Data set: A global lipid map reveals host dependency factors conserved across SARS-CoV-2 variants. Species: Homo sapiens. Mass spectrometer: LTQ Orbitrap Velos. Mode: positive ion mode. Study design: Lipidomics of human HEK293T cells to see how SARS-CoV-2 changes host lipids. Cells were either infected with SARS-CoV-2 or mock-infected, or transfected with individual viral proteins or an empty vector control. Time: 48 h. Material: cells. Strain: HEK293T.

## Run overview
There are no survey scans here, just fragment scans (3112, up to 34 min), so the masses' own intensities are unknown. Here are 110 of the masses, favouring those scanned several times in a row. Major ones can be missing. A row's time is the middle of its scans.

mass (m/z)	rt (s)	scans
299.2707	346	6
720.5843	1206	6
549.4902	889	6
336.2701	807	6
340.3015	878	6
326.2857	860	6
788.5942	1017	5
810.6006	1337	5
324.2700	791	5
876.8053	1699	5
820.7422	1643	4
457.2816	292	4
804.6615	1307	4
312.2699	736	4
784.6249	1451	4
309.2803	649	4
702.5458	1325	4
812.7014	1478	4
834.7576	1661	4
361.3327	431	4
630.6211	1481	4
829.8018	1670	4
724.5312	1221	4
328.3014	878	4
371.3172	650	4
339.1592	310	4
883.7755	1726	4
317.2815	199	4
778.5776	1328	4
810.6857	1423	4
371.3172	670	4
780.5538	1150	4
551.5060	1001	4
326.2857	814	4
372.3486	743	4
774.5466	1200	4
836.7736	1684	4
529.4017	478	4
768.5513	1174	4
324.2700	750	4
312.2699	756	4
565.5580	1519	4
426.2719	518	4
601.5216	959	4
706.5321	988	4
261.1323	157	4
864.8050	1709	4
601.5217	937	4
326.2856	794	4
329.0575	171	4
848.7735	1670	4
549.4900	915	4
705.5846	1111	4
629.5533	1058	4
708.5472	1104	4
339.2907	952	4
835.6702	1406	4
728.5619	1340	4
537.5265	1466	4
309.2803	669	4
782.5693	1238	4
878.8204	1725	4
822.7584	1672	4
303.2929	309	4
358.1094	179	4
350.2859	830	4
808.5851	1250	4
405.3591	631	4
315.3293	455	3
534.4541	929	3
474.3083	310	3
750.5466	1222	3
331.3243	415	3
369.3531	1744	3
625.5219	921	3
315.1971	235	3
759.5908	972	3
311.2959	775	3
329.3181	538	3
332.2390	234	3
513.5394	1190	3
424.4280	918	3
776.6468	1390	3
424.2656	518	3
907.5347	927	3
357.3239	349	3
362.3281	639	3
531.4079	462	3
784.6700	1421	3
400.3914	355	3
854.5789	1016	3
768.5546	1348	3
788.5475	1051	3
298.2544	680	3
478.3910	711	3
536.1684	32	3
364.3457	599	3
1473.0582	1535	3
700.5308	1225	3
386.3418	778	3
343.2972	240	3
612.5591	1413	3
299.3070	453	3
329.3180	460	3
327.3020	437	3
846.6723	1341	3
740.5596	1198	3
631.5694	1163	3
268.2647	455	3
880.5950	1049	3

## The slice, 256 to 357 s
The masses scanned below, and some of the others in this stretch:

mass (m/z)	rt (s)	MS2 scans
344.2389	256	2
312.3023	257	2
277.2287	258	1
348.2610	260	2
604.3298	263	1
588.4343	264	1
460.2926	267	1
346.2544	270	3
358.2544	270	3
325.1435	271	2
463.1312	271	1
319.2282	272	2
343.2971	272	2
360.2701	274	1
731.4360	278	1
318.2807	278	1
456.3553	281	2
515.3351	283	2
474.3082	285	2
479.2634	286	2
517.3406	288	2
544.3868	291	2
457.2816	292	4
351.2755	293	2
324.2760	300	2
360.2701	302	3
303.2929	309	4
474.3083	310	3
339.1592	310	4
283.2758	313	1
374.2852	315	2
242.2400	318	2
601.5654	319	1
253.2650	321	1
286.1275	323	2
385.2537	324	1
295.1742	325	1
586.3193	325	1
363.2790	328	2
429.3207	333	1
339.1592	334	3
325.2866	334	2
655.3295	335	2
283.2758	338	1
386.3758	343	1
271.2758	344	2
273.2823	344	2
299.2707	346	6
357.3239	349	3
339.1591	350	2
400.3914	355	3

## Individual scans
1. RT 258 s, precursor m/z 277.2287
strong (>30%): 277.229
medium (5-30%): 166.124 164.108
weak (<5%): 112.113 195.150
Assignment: Best ion formula, uncertain: C17H29N2O+.
Peak formulas, by exact mass: 112.113 C7H14N+ | 164.108 C10H14NO+ | 166.124 C10H16NO+ | 195.150 C11H19N2O+ loss of C6H10 | 277.229 C17H29N2O+ (precursor)

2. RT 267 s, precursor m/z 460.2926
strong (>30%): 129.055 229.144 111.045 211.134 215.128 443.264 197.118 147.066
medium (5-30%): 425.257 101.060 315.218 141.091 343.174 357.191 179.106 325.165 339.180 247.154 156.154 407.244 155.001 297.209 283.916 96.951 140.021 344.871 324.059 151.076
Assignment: Tentatively CC1(C)COC(=O)CCCCC(=O)OCCCCCCOC(=O)CCCCC(=O)OC1 or a related isomer (C23H38O8, [M+NH4]+).
Peak formulas, by exact mass: 101.060 C5H9O2+ | 111.045 C6H7O2+ | 129.055 C6H9O3+ | 141.091 C8H13O2+ | 147.066 C6H11O4+ | 151.076 C9H11O2+ | 197.118 C11H17O3+ | 211.134 C12H19O3+ | 215.128 C11H19O4+ | 229.144 C12H21O4+ | 315.218 C17H31O5+ | 407.244 C23H35O6+ loss of 2 H2O + NH3 | 425.257 C23H37O7+ loss of H2O + NH3
Chance of each structure for C23H38O8 [M+NH4]+: 0.28 CC1(C)COC(=O)CCCCC(=O)OCCCCCCOC(=O)CCCCC(=O)OC1 | 0.06 CC1(C)CCOC(=O)CCCCC(=O)OCC(C)(C)COC(=O)CCCCC(=O)OC1 (in silico) | 0.66 other

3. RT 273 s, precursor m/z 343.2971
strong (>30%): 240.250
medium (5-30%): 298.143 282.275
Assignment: Best ion formula, uncertain: C19H39N2O3+. Much of the strong signal is not assigned to this ion.

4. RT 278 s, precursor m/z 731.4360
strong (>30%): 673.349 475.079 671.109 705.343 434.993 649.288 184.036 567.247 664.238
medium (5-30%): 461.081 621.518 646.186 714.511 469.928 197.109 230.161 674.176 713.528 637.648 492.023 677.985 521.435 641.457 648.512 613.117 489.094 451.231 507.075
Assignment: Best ion formula, uncertain: C36H63N2O13+. This ion alone may not settle the call. Much of the strong signal is not assigned to this ion.

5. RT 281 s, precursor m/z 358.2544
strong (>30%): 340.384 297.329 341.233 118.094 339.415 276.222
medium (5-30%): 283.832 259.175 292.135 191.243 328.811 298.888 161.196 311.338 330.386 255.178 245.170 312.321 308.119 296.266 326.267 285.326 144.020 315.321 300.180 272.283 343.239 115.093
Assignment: Best ion formula, uncertain: C26H32N+. This scan alone may not settle the call. Much of the strong signal is not assigned to this ion.

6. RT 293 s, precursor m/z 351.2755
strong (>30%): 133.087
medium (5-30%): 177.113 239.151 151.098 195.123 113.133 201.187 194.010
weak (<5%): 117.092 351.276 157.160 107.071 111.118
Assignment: [M+H]+ of C18H38O6; best candidate, uncertain: 3,6,9,12,15-Pentaoxatricosan-1-ol, CCCCCCCCOCCOCCOCCOCCOCCO.
Peak formulas, by exact mass: 113.133 C8H17+ | 117.092 C6H13O2+ | 133.087 C6H13O3+ | 151.098 C6H15O4+ | 177.113 C8H17O4+ | 195.123 C8H19O5+ | 239.151 C10H23O6+ | 351.276 C18H39O6+ (precursor)
Chance of each structure for C18H38O6 [M+H]+: 0.70 3,6,9,12,15-Pentaoxatricosan-1-ol, CCCCCCCCOCCOCCOCCOCCOCCO | 0.30 other

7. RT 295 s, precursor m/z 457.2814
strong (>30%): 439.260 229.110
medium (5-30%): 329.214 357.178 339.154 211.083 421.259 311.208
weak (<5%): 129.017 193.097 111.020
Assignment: Best ion formula, uncertain: C24H41O8+. This scan alone may not settle the call. Much of the strong signal is not assigned to this ion.

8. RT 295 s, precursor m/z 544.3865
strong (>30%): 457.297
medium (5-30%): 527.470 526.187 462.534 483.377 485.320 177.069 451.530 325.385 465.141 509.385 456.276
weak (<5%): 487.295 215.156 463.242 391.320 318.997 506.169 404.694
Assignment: Best ion formula, uncertain: C29H54NO8+. This scan alone may not settle the call. Much of the strong signal is not assigned to this ion.

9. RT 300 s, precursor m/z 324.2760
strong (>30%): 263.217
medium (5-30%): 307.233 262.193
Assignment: Best ion formula, uncertain: C16H38NO5+. This ion alone may not settle the call. Much of the strong signal is not assigned to this ion.

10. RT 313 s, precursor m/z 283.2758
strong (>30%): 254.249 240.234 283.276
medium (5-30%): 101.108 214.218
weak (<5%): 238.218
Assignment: Ion C17H35N2O+, likely [M+H]+ of C17H34N2O; structure open.
Peak formulas, by exact mass: 101.108 C5H13N2+ | 214.218 C13H28NO+ loss of C4H7N | 240.234 C15H30NO+ loss of C2H5N | 254.249 C16H32NO+ loss of CH3N | 283.276 C17H35N2O+ (precursor)
Chance of each structure for C17H34N2O [M+H]+: 0.10 1-(1,4-diazepan-1-yl)dodecan-1-one, CCCCCCCCCCCC(=O)N1CCCNCC1 | 0.04 N-methyl-N-pyrrolidin-3-yldodecanamide, CCCCCCCCCCCC(=O)N(C)C1CCNC1 | 0.86 other

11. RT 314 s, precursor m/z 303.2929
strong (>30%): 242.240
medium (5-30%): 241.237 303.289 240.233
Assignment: Best ion formula, uncertain: C17H37N2O2+. The selected precursor is its M+2 isotope peak.

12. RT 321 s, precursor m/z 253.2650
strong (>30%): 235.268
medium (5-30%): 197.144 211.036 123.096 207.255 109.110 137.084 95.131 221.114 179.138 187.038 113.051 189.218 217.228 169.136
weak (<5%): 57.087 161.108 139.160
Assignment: Best ion formula, uncertain: C16H33N2+. This ion alone may not settle the call. Much of the strong signal is not assigned to this ion.

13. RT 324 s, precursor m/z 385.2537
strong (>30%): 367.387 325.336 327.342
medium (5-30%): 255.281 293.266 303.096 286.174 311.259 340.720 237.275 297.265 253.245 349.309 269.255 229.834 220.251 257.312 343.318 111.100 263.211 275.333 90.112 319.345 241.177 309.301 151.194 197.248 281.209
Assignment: Best ion formula, uncertain: C20H37N2O3S+. This scan alone may not settle the call. Much of the strong signal is not assigned to this ion.

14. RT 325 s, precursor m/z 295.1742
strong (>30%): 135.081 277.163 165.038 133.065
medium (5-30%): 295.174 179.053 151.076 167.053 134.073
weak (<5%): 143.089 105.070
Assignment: Best ion formula, uncertain: C17H27O2S+.
Peak formulas, by exact mass: 133.065 C9H9O+ | 134.073 C9H10O+• | 135.081 C9H11O+ | 143.089 C8H15S+ | 151.076 C9H11O2+ | 165.038 C9H9OS+ | 167.053 C9H11OS+ | 179.053 C10H11OS+ | 277.163 C17H25OS+ loss of H2O | 295.174 C17H27O2S+ (precursor)

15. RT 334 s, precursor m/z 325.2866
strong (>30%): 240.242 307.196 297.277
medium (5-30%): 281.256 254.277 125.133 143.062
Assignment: Best ion formula, uncertain: C19H37N2O2+.

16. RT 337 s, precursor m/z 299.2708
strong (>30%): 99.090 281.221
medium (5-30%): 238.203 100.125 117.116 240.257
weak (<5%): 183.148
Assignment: Ion formula C17H35N2O2+; adduct and structure open. This scan alone may not settle the call.

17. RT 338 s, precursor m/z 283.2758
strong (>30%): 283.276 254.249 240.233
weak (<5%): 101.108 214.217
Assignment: Ion C17H35N2O+, likely [M+H]+ of C17H34N2O; structure open.
Peak formulas, by exact mass: 101.108 C5H13N2+ | 240.233 C15H30NO+ loss of C2H5N | 254.249 C16H32NO+ loss of CH3N | 283.276 C17H35N2O+ (precursor)
Chance of each structure for C17H34N2O [M+H]+: 0.10 1-(1,4-diazepan-1-yl)dodecan-1-one, CCCCCCCCCCCC(=O)N1CCCNCC1 | 0.04 N-methyl-N-pyrrolidin-3-yldodecanamide, CCCCCCCCCCCC(=O)N(C)C1CCNC1 | 0.86 other

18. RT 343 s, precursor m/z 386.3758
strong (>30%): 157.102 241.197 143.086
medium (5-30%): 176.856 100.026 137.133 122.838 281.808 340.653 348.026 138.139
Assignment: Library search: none. No formula scored well. By mass alone: 157.102 C12H13+, 143.086 C11H11+, 137.133 C10H17+.

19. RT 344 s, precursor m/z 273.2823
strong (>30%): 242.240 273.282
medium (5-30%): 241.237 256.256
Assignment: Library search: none. No formula scored well. Losses from the precursor: NH3 to 256.256, CH5N to 242.240.

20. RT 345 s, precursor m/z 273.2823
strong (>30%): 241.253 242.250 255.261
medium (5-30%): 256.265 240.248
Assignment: Best ion formula, uncertain: C16H35N2O+. The selected precursor is its M+2 isotope peak.

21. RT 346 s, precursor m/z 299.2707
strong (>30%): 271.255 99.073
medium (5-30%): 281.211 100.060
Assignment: Ion formula C17H35N2O2+; adduct and structure open. This scan alone may not settle the call. Much of the strong signal is not assigned to this ion.

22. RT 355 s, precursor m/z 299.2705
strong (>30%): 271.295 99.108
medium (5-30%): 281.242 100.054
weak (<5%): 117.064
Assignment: Ion formula C17H35N2O2+; adduct and structure open. This scan alone may not settle the call. Much of the strong signal is not assigned to this ion.

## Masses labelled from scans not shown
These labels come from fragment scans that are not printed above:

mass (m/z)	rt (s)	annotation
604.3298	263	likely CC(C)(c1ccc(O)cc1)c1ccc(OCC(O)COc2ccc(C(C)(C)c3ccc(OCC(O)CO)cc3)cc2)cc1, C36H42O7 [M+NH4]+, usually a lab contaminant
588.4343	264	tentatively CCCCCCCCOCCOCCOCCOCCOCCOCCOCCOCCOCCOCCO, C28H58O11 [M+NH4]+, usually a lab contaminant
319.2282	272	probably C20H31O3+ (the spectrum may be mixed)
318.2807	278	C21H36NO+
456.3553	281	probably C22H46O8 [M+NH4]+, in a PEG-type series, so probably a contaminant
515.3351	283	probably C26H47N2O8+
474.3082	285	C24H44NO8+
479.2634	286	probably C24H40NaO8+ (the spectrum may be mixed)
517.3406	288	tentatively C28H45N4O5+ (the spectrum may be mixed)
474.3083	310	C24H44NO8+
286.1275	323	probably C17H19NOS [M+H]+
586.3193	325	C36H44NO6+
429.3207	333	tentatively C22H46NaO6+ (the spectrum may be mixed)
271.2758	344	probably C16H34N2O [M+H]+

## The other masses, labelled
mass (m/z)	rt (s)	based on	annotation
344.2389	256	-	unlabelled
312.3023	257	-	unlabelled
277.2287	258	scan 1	tentatively C17H29N2O+
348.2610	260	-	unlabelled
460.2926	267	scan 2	tentatively CC1(C)COC(=O)CCCCC(=O)OCCCCCCOC(=O)CCCCC(=O)OC1 or an isomer, C23H38O8 [M+NH4]+, usually a lab contaminant
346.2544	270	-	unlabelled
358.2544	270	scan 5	tentatively C26H32N+ (the spectrum may be mixed)
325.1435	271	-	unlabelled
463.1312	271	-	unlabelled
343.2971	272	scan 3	tentatively C19H39N2O3+ (the spectrum may be mixed)
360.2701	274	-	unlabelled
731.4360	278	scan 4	tentatively C36H63N2O13+ (the spectrum may be mixed)
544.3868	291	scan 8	tentatively C29H54NO8+ (the spectrum may be mixed)
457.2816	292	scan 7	tentatively C24H41O8+ (the spectrum may be mixed)
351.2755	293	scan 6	tentatively 3,6,9,12,15-Pentaoxatricosan-1-ol, C18H38O6 [M+H]+, usually a lab contaminant
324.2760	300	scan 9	tentatively C16H38NO5+ (the spectrum may be mixed), in a PEG-type series, so probably a contaminant
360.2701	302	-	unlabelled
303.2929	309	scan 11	perhaps an isotope peak of C17H37N2O2+
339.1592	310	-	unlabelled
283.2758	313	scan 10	probably C17H34N2O [M+H]+
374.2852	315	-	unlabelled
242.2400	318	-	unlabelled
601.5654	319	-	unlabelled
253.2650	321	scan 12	tentatively C16H33N2+ (the spectrum may be mixed)
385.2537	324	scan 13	tentatively C20H37N2O3S+ (the spectrum may be mixed)
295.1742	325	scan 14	tentatively C17H27O2S+
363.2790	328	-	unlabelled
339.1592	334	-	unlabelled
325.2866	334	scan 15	tentatively C19H37N2O2+
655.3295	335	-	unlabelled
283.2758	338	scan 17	probably C17H34N2O [M+H]+
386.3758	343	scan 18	unlabelled
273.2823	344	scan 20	perhaps an isotope peak of C16H35N2O+
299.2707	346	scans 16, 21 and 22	probably C17H35N2O2+
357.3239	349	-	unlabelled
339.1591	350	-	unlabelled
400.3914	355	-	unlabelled